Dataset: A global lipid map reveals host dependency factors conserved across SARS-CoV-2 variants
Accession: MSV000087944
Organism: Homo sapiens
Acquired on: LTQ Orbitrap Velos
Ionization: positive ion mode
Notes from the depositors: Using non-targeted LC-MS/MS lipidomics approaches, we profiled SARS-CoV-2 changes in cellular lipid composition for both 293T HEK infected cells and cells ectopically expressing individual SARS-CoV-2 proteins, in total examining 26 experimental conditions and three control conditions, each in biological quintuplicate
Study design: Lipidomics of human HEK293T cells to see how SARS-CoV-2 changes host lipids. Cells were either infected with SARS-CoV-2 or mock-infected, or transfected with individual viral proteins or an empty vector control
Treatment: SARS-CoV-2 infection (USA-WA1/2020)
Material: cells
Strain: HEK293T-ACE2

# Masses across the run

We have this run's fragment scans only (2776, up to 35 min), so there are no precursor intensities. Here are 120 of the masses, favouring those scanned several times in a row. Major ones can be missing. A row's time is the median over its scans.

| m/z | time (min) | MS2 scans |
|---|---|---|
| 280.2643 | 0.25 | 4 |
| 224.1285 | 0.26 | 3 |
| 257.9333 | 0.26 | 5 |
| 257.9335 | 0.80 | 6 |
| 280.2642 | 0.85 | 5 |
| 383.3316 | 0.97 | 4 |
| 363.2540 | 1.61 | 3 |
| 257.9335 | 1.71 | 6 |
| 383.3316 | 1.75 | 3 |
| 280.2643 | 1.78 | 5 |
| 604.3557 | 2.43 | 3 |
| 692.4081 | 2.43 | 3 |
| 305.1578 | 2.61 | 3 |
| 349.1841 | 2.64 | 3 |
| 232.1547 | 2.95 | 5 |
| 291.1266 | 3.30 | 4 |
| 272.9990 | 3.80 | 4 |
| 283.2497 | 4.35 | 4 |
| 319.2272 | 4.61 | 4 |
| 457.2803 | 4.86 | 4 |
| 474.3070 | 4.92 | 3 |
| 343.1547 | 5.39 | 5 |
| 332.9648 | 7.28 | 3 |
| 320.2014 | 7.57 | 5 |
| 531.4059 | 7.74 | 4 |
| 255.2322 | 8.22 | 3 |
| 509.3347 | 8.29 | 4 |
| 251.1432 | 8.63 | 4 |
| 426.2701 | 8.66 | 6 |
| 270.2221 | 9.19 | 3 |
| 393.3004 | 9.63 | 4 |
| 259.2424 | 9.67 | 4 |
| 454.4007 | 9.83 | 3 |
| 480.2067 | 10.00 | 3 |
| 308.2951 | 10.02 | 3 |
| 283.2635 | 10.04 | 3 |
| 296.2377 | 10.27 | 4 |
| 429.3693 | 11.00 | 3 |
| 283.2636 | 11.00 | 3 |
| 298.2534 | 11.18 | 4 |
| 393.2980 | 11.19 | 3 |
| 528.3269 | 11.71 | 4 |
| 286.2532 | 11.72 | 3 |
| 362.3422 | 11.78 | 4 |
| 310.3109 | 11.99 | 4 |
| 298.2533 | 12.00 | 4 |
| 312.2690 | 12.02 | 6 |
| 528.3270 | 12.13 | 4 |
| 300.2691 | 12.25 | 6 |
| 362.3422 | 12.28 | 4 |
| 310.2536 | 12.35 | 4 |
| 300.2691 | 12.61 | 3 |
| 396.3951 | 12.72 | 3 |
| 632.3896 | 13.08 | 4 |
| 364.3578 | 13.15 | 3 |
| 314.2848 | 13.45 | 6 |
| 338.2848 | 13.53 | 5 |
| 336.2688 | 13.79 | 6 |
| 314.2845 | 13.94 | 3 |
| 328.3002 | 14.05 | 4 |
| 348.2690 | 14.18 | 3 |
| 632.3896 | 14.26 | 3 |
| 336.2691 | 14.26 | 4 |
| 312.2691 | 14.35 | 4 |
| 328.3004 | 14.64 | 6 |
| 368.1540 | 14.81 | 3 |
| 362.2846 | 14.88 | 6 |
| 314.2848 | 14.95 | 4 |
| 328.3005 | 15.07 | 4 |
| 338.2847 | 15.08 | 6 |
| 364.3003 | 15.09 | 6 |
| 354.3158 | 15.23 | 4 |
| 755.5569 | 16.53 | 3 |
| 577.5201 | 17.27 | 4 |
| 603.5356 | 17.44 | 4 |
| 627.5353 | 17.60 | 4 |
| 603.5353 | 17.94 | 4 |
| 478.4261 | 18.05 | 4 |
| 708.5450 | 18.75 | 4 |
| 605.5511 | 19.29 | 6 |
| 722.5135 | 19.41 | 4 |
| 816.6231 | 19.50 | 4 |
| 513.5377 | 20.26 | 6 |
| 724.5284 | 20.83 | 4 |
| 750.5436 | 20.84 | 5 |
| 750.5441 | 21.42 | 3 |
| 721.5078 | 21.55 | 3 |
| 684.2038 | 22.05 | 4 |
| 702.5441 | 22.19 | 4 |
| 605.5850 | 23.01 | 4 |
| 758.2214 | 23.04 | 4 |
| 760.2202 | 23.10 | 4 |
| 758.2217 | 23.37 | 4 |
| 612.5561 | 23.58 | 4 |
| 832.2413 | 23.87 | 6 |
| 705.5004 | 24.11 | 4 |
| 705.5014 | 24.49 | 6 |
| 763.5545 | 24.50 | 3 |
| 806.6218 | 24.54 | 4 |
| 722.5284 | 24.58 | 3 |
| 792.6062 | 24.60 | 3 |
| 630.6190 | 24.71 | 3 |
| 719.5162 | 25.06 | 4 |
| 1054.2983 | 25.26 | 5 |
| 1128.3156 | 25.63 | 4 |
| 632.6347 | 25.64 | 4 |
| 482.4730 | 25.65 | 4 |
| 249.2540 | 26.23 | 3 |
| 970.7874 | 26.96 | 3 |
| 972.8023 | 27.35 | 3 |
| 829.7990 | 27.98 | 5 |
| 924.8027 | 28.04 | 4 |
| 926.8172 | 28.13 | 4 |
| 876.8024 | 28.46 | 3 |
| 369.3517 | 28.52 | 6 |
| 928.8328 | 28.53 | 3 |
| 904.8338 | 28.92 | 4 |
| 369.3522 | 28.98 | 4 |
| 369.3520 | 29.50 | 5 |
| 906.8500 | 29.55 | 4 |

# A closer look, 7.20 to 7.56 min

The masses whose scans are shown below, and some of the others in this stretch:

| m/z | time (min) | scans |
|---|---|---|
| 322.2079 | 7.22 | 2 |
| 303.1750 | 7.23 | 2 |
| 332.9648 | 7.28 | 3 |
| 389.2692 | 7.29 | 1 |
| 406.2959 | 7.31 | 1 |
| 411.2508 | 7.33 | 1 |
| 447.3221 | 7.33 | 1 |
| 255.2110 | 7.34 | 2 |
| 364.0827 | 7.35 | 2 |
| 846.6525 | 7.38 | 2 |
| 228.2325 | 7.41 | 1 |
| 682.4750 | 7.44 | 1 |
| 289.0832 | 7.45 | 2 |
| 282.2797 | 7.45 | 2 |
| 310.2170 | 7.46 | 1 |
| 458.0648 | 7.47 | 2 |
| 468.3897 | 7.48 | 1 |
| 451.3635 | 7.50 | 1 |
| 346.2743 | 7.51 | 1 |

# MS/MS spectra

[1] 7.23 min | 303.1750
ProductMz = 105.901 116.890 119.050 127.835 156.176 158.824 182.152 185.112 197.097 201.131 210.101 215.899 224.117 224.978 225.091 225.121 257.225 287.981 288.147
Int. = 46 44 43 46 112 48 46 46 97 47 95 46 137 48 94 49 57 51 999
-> Tentative composition C22H23O+. This ion alone may not settle the call.

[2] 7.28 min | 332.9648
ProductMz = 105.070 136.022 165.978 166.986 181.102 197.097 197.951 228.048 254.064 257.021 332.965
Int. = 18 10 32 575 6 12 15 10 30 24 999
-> The ion at 166.986 would be the monomer if this is a proton-bound dimer. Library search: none. Ranked ion formulas (unconfirmed): C10H6FN2O6S2+ 0.74. Top candidate: [M+H]+ of C10H5FN2O6S2.

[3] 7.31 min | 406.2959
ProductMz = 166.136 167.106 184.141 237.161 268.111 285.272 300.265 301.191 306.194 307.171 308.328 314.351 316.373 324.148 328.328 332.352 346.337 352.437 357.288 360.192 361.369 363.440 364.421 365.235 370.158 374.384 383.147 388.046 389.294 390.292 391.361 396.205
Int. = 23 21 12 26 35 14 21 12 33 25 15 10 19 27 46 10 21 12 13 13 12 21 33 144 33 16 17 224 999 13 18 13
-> Tentative composition C24H40NO4+.
Assigned peaks: 389.294 = C24H39NO3+•

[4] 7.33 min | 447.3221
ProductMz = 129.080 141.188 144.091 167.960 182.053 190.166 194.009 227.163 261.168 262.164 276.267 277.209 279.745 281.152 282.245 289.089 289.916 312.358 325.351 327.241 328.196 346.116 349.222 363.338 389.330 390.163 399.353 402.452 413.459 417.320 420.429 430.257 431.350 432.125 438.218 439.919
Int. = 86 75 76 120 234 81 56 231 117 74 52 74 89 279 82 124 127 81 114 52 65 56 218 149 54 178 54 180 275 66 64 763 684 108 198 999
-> Tentative composition C26H43N2O4+. This ion alone may not settle the call. Much of the strong signal is not assigned to this ion.

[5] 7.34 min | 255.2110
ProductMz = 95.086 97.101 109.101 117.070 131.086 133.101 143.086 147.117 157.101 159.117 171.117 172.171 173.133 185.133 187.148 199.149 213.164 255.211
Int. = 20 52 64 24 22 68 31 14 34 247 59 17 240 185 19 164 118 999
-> The ion is C19H27+.
Assigned peaks: 95.086 = C7H11+ | 97.101 = C7H13+ | 109.101 = C8H13+ | 117.070 = C9H9+ | 131.086 = C10H11+ | 133.101 = C10H13+ | 143.086 = C11H11+ | 147.117 = C11H15+ | 157.101 = C12H13+ loss of C7H14 | 159.117 = C12H15+ loss of C7H12 | 171.117 = C13H15+ loss of C6H12 | 173.133 = C13H17+ loss of C6H10 | 185.133 = C14H17+ loss of C5H10 | 187.148 = C14H19+ loss of C5H8 | 199.149 = C15H19+ loss of C4H8 | 213.164 = C16H21+ loss of C3H6 | 255.211 = C19H27+ precursor

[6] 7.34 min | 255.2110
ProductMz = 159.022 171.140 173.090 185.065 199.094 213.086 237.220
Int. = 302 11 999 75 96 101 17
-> The ion is C19H27+. This scan alone may not settle the call. Much of the strong signal is not assigned to this ion.

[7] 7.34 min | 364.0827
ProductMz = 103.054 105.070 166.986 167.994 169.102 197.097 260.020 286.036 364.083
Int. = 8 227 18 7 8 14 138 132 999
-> C21H18NOS2+; most likely C21H17NOS2 as [M+H]+. No structure assigned. Likely class: Benzothiazoles.
Assigned peaks: 105.070 = C8H9+ | 197.097 = C14H13O+ | 260.020 = C13H10NOS2+ | 286.036 = C15H12NOS2+ loss of C6H6 | 364.083 = C21H18NOS2+ precursor

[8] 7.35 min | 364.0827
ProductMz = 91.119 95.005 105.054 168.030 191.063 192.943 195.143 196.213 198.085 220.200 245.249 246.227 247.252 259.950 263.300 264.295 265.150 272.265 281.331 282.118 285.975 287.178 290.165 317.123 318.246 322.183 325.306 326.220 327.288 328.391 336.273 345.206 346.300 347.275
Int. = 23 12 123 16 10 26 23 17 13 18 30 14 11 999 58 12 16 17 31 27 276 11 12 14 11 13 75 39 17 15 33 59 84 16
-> The ion is C21H18NOS2+. This scan alone may not settle the call. Much of the strong signal is not assigned to this ion.

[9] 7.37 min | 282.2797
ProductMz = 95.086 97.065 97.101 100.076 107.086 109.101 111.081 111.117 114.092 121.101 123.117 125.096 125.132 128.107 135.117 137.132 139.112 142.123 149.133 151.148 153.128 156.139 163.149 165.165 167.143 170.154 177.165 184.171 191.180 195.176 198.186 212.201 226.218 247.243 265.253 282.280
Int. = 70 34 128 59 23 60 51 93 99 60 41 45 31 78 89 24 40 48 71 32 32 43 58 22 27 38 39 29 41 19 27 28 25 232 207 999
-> Lipid FA 18:1 amide (C18H35NO, [M+H]+), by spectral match. Belongs to fatty acid amide.
Assigned peaks: 95.086 = C7H11+ | 97.065 = C6H9O+ | 97.101 = C7H13+ | 100.076 = C5H10NO+ | 107.086 = C8H11+ | 109.101 = C8H13+ | 111.081 = C7H11O+ | 111.117 = C8H15+ | 114.092 = C6H12NO+ | 121.101 = C9H13+ | 123.117 = C9H15+ | 125.096 = C8H13O+ | 125.132 = C9H17+ | 128.107 = C7H14NO+ | 135.117 = C10H15+ | 137.132 = C10H17+ | 139.112 = C9H15O+ | 142.123 = C8H16NO+ | 149.133 = C11H17+ | 151.148 = C11H19+ | 153.128 = C10H17O+ | 156.139 = C9H18NO+ | 165.165 = C12H21+ | 167.143 = C11H19O+ | 170.154 = C10H20NO+ | 184.171 = C11H22NO+ loss of C7H14 | 195.176 = C13H23O+ loss of C5H13N | 198.186 = C12H24NO+ loss of C6H12 | 212.201 = C13H26NO+ loss of C5H10 | 226.218 = C14H28NO+ loss of C4H8 | 247.243 = C18H31+ loss of H2O + NH3 | 265.253 = C18H33O+ loss of NH3 | 282.280 = C18H36NO+ precursor

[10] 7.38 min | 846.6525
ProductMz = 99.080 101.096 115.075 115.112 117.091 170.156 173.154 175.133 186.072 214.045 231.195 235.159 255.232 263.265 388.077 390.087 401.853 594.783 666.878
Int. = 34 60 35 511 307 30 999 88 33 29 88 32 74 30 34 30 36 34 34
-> C43H92NO14+; most likely C43H88O14 as [M+NH4]+. No structure assigned. Likely class: Organooxygen compounds.
Structure candidates for C43H88O14 [M+NH4]+, most likely first: CCCCOCC(C)OCC(C)OCC(C)OCC(C)OCC(C)OCC(C)OCC(C)OCC(C)OCC(C)OCC(C)OCC(C)OCC(C)OCC(C)O (in silico) 0.17 | CCCCOC(C)COC(C)COC(C)COC(C)COC(C)COC(C)COC(C)COC(C)COC(C)COC(C)COC(C)COC(C)COC(C)CO 0.09 | none of these 0.74
Assigned peaks: 101.096 = C6H13O+ | 115.112 = C7H15O+ | 117.091 = C6H13O2+ | 173.154 = C10H21O2+ | 175.133 = C9H19O3+ | 255.232 = C16H31O2+

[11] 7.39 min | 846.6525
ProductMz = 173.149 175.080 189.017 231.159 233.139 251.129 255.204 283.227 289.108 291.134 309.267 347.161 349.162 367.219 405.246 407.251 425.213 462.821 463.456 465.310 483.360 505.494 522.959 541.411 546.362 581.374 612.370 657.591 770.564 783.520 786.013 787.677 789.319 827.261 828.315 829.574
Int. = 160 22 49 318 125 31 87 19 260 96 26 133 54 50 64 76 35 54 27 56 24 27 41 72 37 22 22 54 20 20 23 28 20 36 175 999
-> Tentative composition C43H92NO14+. This scan alone may not settle the call. Much of the strong signal is not assigned to this ion.

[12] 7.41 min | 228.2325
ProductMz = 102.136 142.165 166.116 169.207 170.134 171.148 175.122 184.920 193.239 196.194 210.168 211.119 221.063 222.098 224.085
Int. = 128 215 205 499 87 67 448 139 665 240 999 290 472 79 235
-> Tentative composition C14H30NO+. This scan alone may not settle the call. Much of the strong signal is not assigned to this ion.

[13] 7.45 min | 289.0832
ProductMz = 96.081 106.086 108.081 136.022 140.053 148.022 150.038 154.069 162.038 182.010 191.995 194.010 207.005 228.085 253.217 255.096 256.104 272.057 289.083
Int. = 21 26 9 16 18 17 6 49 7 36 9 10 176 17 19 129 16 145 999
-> Tentative composition C15H17N2S2+.
Assigned peaks: 96.081 = C6H10N+ | 108.081 = C7H10N+ | 136.022 = C7H6NS+ | 140.053 = C7H10NS+ | 148.022 = C8H6NS+ | 154.069 = C8H12NS+ | 182.010 = C8H8NS2+ | 191.995 = C9H6NS2+ loss of C6H11N | 194.010 = C9H8NS2+ loss of C6H9N | 207.005 = C9H7N2S2+ loss of C6H10 | 228.085 = C14H14NS+ loss of CH3NS | 255.096 = C15H15N2S+ loss of H2S | 272.057 = C15H14NS2+ loss of NH3 | 289.083 = C15H17N2S2+ precursor

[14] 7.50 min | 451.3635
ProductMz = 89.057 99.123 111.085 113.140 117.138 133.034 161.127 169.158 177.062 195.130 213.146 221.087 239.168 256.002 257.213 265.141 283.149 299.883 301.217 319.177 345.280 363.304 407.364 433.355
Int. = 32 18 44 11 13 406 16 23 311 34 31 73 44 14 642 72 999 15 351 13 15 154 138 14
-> The ion is C24H51O7+. This ion alone may not settle the call. Much of the strong signal is not assigned to this ion.

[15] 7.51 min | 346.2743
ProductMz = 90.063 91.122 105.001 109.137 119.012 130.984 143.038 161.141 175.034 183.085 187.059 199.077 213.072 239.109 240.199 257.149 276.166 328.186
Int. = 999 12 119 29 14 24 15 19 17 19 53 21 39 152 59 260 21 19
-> The ion is C22H36NO2+. This scan alone may not settle the call. Much of the strong signal is not assigned to this ion.

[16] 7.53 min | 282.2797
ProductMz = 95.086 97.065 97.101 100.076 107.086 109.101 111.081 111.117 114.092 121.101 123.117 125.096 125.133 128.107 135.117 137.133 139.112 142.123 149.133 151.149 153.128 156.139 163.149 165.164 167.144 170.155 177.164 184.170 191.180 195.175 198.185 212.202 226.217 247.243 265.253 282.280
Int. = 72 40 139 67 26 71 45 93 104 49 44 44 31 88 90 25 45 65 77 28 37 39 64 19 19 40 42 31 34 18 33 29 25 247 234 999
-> FA 18:1 amide, C18H35NO, [M+H]+ (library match). Class: fatty acid amide.
Assigned peaks: 95.086 = C7H11+ | 97.065 = C6H9O+ | 97.101 = C7H13+ | 100.076 = C5H10NO+ | 107.086 = C8H11+ | 109.101 = C8H13+ | 111.081 = C7H11O+ | 111.117 = C8H15+ | 114.092 = C6H12NO+ | 121.101 = C9H13+ | 123.117 = C9H15+ | 125.096 = C8H13O+ | 125.133 = C9H17+ | 128.107 = C7H14NO+ | 135.117 = C10H15+ | 137.133 = C10H17+ | 139.112 = C9H15O+ | 142.123 = C8H16NO+ | 149.133 = C11H17+ | 151.149 = C11H19+ | 153.128 = C10H17O+ | 156.139 = C9H18NO+ | 165.164 = C12H21+ | 167.144 = C11H19O+ | 170.155 = C10H20NO+ | 184.170 = C11H22NO+ loss of C7H14 | 195.175 = C13H23O+ loss of C5H13N | 198.185 = C12H24NO+ loss of C6H12 | 212.202 = C13H26NO+ loss of C5H10 | 226.217 = C14H28NO+ loss of C4H8 | 247.243 = C18H31+ loss of H2O + NH3 | 265.253 = C18H33O+ loss of NH3 | 282.280 = C18H36NO+ precursor

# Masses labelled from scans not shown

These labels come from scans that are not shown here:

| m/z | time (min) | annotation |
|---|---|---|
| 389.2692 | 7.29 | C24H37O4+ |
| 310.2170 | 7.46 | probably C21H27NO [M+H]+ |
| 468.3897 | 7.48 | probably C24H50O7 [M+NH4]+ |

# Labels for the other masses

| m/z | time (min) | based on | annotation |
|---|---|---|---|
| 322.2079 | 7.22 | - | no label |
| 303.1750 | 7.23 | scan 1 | tentatively C22H23O+ |
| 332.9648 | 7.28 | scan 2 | no label |
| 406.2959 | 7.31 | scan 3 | tentatively C24H40NO4+ |
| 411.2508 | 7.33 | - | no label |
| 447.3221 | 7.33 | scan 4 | tentatively C26H43N2O4+ (the spectrum may be mixed) |
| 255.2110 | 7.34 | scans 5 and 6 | C19H27+ |
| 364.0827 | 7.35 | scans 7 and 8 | probably C21H17NOS2 [M+H]+ |
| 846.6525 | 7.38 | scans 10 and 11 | probably C43H88O14 [M+NH4]+ |
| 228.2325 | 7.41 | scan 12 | tentatively C14H30NO+ (the spectrum may be mixed) |
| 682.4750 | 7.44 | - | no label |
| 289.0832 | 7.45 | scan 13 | tentatively C15H17N2S2+ |
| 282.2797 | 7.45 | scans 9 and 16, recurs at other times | putatively FA 18:1 amide, C18H35NO [M+H]+, usually a lab contaminant (perhaps background, or a peak's tail) |
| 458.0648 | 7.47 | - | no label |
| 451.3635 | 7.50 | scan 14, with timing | probably [M+H]+ of the molecule that gives 468.3897 (C24H50O7) |
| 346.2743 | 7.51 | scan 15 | probably C22H36NO2+ (the spectrum may be mixed) |

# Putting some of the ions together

- At 7.48 min, 2 masses probably come from one molecule, C24H50O7: 468.3897 [M+NH4]+ and 451.3635 [M+H]+.